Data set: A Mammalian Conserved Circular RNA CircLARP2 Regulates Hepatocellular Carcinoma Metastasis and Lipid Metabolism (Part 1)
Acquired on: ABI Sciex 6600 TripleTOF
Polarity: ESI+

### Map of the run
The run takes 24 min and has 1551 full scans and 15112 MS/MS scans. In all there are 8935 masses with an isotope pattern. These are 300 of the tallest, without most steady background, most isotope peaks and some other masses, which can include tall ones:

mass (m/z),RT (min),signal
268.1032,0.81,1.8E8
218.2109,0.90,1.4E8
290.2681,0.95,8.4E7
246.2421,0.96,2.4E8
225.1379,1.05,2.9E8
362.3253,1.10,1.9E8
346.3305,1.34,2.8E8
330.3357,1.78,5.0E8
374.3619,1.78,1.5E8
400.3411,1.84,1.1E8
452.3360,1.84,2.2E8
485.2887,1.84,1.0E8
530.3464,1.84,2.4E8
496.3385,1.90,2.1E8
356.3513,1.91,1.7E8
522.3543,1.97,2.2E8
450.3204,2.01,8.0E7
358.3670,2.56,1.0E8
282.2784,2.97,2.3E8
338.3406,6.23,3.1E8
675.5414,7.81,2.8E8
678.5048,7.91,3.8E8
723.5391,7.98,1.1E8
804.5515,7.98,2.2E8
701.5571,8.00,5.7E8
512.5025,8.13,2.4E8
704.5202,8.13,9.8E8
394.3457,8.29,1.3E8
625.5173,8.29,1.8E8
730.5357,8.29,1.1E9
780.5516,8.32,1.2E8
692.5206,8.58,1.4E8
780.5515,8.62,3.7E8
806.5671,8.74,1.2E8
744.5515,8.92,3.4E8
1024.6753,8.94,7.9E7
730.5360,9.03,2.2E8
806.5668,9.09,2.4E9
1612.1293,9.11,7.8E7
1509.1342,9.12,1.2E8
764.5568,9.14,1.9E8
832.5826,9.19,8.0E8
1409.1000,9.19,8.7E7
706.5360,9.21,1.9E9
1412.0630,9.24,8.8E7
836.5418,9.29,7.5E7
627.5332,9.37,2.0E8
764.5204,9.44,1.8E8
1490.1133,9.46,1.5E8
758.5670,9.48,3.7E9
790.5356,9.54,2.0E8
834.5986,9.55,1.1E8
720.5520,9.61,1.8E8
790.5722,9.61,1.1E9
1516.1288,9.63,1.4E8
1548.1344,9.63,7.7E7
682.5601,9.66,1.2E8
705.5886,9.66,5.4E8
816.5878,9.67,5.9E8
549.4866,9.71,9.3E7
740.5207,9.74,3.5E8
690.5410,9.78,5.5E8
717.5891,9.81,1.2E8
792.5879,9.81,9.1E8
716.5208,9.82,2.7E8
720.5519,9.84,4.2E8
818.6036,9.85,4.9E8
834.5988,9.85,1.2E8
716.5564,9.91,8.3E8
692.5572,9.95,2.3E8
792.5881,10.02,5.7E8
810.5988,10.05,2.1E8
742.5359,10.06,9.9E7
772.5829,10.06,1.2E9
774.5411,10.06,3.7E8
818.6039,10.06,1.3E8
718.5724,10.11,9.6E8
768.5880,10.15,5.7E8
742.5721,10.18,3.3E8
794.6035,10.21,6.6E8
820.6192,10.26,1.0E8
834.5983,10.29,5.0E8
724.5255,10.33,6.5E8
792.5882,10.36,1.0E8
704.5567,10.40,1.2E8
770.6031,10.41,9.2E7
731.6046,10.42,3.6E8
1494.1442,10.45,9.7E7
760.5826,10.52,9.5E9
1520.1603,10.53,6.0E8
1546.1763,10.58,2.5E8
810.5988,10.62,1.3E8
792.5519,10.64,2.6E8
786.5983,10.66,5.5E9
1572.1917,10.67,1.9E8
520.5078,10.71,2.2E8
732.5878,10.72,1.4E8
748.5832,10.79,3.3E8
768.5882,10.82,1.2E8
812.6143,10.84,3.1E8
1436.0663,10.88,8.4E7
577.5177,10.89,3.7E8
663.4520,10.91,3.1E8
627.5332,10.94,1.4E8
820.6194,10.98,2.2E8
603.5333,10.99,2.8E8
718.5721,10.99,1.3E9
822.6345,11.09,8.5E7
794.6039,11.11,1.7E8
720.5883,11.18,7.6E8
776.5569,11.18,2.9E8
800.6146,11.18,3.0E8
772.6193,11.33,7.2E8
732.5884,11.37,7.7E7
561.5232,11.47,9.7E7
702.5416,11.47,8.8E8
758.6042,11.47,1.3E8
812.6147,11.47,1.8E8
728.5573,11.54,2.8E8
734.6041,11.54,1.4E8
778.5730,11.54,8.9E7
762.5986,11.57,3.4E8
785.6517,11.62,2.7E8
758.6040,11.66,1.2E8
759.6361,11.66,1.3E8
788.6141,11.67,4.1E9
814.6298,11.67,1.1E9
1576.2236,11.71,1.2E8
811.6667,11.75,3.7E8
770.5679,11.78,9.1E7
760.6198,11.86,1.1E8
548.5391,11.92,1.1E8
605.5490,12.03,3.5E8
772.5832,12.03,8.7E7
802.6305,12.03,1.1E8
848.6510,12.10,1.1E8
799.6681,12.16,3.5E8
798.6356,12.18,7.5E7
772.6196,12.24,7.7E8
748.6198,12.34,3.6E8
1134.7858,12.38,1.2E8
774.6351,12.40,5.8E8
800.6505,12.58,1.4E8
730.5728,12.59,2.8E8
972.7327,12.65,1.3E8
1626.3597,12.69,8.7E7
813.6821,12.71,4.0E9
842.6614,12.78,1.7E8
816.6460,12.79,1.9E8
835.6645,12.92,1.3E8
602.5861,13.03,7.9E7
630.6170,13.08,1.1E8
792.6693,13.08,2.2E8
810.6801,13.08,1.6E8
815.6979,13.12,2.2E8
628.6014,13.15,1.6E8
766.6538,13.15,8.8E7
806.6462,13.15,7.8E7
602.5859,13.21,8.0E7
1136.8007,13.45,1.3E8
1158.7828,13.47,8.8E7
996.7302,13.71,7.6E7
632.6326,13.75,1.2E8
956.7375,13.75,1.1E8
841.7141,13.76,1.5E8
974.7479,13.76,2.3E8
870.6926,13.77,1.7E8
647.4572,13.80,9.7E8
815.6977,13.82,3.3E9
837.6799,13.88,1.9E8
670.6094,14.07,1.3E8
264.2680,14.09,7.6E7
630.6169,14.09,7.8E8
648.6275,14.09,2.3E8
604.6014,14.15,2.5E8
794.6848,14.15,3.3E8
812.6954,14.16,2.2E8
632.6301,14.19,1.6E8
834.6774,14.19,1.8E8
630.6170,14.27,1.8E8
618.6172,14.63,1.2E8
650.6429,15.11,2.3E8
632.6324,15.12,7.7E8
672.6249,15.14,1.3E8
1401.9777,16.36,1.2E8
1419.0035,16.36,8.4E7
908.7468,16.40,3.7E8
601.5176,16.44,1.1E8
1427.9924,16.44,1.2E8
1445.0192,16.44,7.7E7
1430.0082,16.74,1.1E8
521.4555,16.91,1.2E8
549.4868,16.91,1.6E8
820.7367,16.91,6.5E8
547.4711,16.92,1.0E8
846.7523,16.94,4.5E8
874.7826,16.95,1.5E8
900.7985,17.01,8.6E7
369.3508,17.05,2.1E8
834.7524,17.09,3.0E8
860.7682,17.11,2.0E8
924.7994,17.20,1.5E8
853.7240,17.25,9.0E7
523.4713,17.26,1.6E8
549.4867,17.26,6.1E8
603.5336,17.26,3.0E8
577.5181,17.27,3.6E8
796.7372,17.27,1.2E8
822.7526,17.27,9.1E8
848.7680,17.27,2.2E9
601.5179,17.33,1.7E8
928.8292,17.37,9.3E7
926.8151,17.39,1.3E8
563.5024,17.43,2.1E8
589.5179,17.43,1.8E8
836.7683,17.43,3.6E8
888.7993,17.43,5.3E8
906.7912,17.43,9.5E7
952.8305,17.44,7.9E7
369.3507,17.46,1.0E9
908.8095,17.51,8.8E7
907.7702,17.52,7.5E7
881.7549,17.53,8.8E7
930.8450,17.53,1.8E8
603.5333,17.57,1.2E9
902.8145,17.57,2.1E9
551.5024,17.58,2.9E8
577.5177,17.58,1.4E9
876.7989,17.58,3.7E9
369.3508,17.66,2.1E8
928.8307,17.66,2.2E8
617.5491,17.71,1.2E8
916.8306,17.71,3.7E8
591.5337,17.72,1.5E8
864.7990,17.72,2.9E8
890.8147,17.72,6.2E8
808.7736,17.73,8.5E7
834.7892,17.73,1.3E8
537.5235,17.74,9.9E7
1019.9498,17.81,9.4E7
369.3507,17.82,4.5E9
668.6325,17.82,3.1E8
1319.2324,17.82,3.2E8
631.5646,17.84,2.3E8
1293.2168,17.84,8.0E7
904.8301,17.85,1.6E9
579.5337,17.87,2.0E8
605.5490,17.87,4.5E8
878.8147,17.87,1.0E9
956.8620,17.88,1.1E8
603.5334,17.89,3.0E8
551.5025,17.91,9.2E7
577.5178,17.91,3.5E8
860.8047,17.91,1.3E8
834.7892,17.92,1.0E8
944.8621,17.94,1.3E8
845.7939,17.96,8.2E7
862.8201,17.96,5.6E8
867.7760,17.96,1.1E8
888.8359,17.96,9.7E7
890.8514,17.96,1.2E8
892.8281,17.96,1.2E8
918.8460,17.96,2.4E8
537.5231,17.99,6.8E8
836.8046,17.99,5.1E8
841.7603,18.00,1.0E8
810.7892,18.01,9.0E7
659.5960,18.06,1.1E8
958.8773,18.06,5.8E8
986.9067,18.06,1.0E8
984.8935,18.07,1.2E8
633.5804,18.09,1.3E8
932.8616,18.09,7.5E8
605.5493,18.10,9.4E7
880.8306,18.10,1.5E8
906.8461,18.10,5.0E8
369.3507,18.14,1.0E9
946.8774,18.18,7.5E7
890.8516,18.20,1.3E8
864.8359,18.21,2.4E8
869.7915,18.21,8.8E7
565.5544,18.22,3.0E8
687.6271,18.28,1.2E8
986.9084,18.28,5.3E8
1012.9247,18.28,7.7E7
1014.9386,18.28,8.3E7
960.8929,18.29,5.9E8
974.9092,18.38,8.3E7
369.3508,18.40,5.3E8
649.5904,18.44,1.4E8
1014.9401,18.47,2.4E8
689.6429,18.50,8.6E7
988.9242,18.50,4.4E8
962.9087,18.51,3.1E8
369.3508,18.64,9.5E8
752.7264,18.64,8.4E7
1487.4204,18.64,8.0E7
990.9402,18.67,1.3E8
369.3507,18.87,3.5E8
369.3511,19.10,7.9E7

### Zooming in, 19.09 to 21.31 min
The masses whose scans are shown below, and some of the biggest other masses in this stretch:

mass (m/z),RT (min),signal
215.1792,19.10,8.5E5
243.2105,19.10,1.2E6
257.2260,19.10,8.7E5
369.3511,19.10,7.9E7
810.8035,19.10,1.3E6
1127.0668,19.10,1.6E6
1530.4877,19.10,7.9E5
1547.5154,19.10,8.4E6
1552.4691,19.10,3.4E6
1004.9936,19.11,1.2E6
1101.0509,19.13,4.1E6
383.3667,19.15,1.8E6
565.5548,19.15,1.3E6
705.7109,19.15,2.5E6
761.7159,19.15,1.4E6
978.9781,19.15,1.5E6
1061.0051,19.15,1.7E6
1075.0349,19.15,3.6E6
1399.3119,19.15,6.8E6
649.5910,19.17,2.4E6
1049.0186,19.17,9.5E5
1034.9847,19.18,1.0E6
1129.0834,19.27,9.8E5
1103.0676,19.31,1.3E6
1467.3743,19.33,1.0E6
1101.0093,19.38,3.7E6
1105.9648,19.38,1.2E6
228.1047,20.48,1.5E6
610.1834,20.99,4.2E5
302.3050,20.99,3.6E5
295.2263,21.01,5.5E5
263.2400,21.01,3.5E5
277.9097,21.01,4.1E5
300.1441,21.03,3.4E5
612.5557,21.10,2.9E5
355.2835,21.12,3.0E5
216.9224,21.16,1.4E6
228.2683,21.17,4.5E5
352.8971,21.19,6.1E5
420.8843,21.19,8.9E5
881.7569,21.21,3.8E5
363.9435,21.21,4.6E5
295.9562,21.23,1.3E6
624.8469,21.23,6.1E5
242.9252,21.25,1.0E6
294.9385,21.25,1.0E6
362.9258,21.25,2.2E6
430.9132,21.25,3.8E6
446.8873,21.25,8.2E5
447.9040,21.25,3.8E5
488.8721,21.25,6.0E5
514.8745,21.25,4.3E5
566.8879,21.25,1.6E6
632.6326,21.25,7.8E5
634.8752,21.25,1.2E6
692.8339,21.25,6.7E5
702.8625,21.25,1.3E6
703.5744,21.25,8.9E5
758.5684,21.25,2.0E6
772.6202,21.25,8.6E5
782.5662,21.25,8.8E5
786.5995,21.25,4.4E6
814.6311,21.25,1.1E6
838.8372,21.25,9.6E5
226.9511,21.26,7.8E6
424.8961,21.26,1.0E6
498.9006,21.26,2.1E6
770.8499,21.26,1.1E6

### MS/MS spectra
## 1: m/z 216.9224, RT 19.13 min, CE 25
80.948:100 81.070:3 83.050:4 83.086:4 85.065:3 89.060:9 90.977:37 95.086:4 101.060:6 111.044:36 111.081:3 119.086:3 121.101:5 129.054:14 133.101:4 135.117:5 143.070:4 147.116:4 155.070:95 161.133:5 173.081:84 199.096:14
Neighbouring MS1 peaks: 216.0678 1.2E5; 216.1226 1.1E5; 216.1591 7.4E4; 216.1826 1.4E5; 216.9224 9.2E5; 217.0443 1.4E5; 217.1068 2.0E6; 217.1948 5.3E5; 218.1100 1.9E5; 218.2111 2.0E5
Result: Reads as salt cluster ion (C2H2O4ClNa4+). The spectrum may be mixed.

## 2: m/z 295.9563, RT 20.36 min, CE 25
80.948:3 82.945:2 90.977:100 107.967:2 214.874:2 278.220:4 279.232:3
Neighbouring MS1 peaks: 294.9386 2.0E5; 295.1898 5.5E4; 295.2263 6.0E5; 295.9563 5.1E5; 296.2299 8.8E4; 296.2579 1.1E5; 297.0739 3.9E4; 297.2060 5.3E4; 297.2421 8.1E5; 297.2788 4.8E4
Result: Likely inorganic or metal-containing ion.

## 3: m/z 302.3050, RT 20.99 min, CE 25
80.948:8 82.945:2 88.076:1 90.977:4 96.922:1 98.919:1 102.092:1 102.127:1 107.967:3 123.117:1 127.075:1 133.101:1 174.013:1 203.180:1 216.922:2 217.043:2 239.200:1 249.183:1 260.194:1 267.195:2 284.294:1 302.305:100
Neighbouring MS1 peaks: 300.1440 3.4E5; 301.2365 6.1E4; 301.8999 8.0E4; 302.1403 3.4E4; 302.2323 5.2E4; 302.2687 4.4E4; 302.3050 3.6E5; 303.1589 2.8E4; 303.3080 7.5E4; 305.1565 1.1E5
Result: Tentative composition C18H40NO2+. This spectrum alone may not be enough to confirm it.

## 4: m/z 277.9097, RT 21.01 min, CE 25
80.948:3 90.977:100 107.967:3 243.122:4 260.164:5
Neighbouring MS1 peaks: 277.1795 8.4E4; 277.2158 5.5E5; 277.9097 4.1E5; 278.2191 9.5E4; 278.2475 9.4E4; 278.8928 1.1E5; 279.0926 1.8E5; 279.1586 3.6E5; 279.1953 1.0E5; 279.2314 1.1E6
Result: Likely inorganic or metal-containing ion.

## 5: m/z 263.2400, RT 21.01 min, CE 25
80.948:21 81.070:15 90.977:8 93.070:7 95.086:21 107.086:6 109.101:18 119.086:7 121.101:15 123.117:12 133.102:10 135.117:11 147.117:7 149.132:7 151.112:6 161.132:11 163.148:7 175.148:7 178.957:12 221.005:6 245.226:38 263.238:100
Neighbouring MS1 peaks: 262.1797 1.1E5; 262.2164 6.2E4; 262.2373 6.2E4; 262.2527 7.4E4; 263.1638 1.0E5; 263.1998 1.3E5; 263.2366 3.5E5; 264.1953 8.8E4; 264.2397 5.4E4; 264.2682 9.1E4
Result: No annotation.

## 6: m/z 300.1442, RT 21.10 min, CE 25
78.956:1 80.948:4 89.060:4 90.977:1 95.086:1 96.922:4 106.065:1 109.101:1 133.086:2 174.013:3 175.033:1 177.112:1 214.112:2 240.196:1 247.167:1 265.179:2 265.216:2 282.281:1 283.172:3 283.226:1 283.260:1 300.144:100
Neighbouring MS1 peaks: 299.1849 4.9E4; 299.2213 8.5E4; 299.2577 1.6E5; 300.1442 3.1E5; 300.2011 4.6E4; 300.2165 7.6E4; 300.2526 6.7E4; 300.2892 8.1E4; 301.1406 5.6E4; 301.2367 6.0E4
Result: Tentative composition C14H22NO6+. This spectrum alone may not be enough to confirm it. The spectrum may be mixed.

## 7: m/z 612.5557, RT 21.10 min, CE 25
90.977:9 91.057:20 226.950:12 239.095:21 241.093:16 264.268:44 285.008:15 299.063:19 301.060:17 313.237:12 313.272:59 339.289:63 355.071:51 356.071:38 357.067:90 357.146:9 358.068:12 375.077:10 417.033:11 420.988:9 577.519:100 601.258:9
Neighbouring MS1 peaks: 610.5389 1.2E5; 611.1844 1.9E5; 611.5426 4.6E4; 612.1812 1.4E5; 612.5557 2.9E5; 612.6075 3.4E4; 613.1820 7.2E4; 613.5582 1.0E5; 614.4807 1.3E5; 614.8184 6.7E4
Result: Ion formula C37H74NO5+; adduct and structure open.

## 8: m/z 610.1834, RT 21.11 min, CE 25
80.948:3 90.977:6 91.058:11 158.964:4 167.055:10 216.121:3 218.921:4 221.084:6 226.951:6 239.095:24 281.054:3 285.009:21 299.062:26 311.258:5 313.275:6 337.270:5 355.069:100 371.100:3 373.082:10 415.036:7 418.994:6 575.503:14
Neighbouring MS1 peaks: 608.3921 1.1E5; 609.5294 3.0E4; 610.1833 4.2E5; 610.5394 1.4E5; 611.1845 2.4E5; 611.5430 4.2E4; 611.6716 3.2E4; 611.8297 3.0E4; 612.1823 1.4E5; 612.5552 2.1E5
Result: Likely siloxane background ion.

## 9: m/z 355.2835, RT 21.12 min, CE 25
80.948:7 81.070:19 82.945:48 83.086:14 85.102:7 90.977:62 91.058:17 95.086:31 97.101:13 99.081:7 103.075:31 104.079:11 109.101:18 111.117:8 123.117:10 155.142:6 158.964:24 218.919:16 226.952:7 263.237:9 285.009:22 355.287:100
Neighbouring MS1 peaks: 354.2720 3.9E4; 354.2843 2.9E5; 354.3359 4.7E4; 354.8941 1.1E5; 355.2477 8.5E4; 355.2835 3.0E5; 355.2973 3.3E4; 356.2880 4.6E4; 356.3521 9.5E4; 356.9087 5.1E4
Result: Tentative composition C21H39O4+.

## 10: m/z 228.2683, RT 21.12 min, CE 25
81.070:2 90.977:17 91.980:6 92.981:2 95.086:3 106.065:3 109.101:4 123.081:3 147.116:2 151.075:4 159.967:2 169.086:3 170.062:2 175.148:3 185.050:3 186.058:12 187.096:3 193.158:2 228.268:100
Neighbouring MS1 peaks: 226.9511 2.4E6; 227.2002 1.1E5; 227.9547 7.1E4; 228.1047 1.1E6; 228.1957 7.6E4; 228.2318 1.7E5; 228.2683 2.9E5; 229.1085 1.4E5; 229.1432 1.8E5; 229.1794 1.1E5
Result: Tentative composition C15H34N+. This spectrum alone may not be enough to confirm it. The spectrum may be mixed.

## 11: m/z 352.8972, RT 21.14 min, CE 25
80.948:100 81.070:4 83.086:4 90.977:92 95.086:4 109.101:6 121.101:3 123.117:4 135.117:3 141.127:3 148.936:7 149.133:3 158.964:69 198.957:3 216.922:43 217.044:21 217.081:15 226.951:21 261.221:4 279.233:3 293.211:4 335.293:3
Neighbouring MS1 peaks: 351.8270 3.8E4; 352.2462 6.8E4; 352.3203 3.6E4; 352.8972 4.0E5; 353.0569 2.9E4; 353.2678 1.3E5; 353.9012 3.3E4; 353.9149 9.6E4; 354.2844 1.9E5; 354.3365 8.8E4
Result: Likely inorganic or metal-containing ion.

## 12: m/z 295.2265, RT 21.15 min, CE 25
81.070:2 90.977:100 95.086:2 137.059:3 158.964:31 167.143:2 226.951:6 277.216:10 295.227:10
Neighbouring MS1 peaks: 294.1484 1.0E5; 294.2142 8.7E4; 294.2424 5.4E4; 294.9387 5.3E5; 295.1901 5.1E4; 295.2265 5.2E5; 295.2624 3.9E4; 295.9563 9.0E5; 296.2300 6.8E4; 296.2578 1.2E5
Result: Ion C18H31O3+, likely [M+H]+ of C18H30O3; structure open. Much of the strong signal is not assigned to this ion. The spectrum may be mixed.

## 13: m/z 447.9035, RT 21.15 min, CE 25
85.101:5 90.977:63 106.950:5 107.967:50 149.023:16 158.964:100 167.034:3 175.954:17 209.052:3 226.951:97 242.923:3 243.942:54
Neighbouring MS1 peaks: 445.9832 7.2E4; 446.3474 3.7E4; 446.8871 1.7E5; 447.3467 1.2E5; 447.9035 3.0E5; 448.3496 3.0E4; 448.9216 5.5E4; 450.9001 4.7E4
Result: Likely inorganic or metal-containing ion.

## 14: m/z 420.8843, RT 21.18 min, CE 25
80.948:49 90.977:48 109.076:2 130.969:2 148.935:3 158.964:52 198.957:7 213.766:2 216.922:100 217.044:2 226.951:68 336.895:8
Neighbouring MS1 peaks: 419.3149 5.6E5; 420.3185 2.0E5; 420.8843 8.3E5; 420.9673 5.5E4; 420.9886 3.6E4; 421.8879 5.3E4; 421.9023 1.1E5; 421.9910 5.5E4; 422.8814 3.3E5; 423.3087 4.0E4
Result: Likely inorganic or metal-containing ion.

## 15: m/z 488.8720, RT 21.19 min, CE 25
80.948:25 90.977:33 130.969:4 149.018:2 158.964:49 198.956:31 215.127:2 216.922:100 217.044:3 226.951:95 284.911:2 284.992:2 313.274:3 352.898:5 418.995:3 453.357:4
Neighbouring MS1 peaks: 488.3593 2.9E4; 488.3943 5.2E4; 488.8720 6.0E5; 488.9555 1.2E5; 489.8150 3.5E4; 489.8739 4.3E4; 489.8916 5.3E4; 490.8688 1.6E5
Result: Likely inorganic or metal-containing ion.

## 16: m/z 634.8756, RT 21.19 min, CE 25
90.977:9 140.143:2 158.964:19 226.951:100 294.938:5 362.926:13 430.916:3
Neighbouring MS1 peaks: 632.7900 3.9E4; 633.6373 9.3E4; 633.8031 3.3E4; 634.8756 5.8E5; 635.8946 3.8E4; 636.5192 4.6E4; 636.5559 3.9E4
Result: Likely salt cluster ion.

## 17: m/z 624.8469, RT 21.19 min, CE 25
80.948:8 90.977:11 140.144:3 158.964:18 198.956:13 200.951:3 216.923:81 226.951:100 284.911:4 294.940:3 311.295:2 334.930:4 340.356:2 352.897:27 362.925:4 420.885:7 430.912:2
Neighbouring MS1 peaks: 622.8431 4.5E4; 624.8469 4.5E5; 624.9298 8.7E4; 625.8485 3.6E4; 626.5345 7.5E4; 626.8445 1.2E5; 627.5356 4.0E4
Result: Likely inorganic or metal-containing ion.

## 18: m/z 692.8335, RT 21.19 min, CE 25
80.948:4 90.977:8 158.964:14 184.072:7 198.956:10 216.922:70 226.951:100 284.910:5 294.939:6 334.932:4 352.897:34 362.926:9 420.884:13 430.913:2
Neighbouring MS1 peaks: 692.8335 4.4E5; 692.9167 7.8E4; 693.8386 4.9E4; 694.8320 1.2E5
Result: Likely inorganic or metal-containing ion.

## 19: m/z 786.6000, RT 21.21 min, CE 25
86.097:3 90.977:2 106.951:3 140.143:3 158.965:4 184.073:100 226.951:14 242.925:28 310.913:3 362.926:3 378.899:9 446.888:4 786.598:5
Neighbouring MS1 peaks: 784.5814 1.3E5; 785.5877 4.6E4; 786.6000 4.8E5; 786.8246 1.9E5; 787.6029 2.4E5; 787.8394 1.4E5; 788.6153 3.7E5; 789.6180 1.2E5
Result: Lipid: PC 36:2 (C44H84NO8P, [M+H]+).
Peak assignments:
m/z 786.598 precursor
m/z 184.073 C5H15NO4P+

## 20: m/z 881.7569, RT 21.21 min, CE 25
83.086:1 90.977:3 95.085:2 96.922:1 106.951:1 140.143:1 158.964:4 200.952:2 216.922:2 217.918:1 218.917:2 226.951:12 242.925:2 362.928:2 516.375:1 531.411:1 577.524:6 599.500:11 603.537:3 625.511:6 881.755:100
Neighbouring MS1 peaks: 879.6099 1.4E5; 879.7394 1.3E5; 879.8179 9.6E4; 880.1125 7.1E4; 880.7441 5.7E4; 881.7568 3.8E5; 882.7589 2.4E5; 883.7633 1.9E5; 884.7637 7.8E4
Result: Ion formula C55H102NaO6+; adduct and structure open.

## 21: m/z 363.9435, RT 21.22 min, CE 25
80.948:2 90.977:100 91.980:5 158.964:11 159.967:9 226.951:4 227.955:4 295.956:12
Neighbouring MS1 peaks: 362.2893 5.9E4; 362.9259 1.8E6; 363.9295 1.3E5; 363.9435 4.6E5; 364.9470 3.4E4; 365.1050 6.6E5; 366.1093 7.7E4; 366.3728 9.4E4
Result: Likely inorganic or metal-containing ion.

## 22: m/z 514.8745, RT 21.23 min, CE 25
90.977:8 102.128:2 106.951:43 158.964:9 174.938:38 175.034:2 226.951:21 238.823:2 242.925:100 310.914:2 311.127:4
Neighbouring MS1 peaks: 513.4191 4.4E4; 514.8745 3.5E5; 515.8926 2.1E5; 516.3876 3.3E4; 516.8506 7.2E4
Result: Likely inorganic or metal-containing ion.

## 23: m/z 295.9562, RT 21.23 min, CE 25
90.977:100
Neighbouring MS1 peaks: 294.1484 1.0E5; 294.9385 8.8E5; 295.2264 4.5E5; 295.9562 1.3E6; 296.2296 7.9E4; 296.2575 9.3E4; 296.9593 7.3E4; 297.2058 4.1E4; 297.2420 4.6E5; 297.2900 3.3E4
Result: Likely inorganic or metal-containing ion.

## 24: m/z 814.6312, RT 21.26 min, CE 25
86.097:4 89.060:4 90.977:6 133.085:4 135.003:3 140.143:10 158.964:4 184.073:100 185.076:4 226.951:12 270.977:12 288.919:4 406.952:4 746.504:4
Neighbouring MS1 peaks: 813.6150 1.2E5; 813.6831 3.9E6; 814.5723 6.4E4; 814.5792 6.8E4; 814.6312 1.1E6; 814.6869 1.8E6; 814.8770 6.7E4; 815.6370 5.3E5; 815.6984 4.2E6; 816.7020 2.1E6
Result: Ion C46H89NO8P+, likely [M+H]+ of C46H88NO8P; structure open. Likely class: Glycerophospholipids.
Peak assignments:
m/z 184.073 C5H15NO4P+
m/z 140.143 C9H18N+

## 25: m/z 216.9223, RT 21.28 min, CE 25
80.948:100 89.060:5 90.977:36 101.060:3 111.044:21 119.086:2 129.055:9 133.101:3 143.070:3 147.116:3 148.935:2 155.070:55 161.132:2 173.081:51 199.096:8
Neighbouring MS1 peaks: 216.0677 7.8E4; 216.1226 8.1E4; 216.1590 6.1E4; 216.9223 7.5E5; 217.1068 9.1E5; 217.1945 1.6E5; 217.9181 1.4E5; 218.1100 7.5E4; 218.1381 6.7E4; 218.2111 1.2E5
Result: Reads as salt cluster ion (C2H2O4ClNa4+). The spectrum may be mixed.

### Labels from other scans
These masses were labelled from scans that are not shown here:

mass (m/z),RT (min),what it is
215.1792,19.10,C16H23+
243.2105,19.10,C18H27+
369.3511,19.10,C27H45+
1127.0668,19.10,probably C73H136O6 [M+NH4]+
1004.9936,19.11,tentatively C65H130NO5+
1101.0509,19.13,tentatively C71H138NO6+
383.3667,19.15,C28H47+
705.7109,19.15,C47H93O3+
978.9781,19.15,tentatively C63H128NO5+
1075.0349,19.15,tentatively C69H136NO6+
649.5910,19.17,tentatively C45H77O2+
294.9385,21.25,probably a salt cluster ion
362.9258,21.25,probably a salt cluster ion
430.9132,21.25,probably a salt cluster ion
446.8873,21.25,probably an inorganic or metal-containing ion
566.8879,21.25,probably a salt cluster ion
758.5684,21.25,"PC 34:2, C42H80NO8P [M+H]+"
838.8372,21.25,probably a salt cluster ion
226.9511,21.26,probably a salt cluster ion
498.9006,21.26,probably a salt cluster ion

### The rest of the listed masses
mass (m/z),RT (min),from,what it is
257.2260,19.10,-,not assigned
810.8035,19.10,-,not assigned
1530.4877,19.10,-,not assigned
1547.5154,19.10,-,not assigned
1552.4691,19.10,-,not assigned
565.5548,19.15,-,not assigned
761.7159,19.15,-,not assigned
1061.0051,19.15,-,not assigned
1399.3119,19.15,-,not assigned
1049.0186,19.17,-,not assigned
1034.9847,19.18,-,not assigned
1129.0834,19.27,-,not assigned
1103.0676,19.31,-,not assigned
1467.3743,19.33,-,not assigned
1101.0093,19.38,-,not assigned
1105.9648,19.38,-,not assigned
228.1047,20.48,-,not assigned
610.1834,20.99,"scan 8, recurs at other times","probably a siloxane background ion (perhaps background, or a peak's tail)"
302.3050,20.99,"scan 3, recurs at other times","tentatively C18H40NO2+ (perhaps background, or a peak's tail)"
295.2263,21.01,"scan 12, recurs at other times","probably C18H30O3 [M+H]+ (the spectrum may be mixed) (perhaps background, or a peak's tail)"
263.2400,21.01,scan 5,not assigned
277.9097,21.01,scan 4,probably an inorganic or metal-containing ion
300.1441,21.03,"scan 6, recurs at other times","tentatively C14H22NO6+ (the spectrum may be mixed) (perhaps background, or a peak's tail)"
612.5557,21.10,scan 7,probably C37H74NO5+
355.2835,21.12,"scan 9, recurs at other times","tentatively C21H39O4+ (perhaps background, or a peak's tail)"
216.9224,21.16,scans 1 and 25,probably a salt cluster ion
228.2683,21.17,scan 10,tentatively C15H34N+ (the spectrum may be mixed)
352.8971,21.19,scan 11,probably an inorganic or metal-containing ion
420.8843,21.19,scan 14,probably an inorganic or metal-containing ion
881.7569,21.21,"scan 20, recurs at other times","probably C55H102NaO6+ (perhaps background, or a peak's tail)"
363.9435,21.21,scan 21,probably an inorganic or metal-containing ion
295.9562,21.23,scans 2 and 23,probably an inorganic or metal-containing ion
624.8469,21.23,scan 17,probably an inorganic or metal-containing ion
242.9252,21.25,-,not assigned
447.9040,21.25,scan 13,probably an inorganic or metal-containing ion
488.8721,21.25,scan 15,probably an inorganic or metal-containing ion
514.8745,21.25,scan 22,probably an inorganic or metal-containing ion
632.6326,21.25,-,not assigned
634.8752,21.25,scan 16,probably a salt cluster ion
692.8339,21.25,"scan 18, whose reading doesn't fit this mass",not assigned
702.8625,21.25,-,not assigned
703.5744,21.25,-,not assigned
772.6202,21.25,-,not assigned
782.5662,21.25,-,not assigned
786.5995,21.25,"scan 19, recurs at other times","PC 36:2, C44H84NO8P [M+H]+ (perhaps background, or a peak's tail)"
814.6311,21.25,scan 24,probably C46H88NO8P [M+H]+
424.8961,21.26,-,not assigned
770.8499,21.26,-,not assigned